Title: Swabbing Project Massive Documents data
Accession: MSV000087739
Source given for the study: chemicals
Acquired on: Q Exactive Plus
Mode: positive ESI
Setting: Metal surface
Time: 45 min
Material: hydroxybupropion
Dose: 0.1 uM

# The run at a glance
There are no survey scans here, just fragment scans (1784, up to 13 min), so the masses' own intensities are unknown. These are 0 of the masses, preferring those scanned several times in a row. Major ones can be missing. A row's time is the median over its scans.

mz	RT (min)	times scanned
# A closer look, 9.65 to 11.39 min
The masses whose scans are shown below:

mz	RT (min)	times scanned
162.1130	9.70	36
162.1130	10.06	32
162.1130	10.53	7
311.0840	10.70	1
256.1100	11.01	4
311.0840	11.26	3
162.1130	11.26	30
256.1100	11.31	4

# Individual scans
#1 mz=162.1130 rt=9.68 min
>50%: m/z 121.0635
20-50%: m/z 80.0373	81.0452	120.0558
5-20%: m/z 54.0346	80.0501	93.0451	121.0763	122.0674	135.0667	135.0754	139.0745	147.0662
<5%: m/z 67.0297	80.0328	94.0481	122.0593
The ion is C7H16NO3+. This scan alone may not settle the call. Some main peaks are unassigned, so the spectrum may be mixed.

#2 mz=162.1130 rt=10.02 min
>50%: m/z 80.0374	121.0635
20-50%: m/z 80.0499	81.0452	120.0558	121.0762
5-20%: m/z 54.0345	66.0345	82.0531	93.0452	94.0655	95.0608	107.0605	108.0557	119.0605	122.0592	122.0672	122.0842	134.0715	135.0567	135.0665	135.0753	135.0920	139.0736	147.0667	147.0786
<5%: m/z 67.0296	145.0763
The ion is C7H16NO3+. This scan alone may not settle the call. Some main peaks are unassigned, so the spectrum may be mixed.

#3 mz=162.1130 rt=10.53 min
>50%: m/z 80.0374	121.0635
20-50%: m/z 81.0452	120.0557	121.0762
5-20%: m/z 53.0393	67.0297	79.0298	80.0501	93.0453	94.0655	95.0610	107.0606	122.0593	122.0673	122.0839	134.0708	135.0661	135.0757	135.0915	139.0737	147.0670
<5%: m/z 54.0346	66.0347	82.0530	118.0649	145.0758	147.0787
The ion is C7H16NO3+. This scan alone may not settle the call. Some main peaks are unassigned, so the spectrum may be mixed.

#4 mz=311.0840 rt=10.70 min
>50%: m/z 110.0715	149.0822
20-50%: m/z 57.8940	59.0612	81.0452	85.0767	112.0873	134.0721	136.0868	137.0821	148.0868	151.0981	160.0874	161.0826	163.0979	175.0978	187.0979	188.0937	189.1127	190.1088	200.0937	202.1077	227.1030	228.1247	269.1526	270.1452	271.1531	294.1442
By mass alone: 85.0767 C4H9N2+, 81.0452 C4H5N2+, 59.0612 C2H7N2+.

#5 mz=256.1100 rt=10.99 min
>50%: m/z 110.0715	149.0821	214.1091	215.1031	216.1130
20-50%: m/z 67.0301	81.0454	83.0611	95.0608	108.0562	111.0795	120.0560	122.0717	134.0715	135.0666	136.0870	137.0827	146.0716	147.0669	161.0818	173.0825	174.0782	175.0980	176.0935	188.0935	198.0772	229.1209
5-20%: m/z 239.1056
By mass alone: 95.0608 C5H7N2+, 83.0611 C4H7N2+, 81.0454 C4H5N2+, 67.0301 C3H3N2+.

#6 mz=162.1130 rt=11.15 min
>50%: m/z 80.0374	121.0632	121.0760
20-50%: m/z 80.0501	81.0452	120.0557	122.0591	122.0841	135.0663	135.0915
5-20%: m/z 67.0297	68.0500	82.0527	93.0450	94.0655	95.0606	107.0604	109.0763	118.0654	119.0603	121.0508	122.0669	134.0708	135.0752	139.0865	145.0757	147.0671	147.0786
The ion is C7H16NO3+. This scan alone may not settle the call.

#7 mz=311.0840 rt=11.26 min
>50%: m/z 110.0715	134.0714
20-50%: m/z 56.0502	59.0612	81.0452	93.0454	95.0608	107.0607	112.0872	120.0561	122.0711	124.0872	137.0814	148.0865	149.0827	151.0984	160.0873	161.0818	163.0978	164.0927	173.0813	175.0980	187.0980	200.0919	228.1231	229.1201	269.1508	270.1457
By mass alone: 148.0865 C8H10N3+, 95.0608 C5H7N2+, 81.0452 C4H5N2+, 59.0612 C2H7N2+, 56.0502 C3H6N+.

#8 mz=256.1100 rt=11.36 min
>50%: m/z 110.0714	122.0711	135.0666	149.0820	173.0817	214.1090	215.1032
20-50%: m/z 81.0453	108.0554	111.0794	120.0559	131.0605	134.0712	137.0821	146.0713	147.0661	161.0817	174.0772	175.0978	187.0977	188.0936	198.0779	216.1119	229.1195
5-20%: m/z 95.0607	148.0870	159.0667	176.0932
Probably not a sample metabolite as such: magnesium adduct ion, MgC18H16+.

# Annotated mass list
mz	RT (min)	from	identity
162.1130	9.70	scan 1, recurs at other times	probably C7H16NO3+ (the spectrum may be mixed) (perhaps background, or a peak's tail)
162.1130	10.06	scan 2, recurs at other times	probably C7H16NO3+ (the spectrum may be mixed) (perhaps background, or a peak's tail)
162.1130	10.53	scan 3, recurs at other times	probably C7H16NO3+ (the spectrum may be mixed) (perhaps background, or a peak's tail)
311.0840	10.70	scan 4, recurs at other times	unlabelled (perhaps background, or a peak's tail)
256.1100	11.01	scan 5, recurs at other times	unlabelled (perhaps background, or a peak's tail)
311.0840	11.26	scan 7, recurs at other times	unlabelled (perhaps background, or a peak's tail)
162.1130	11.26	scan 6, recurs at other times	probably C7H16NO3+ (perhaps background, or a peak's tail)
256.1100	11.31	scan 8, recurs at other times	probably a magnesium adduct ion (perhaps background, or a peak's tail)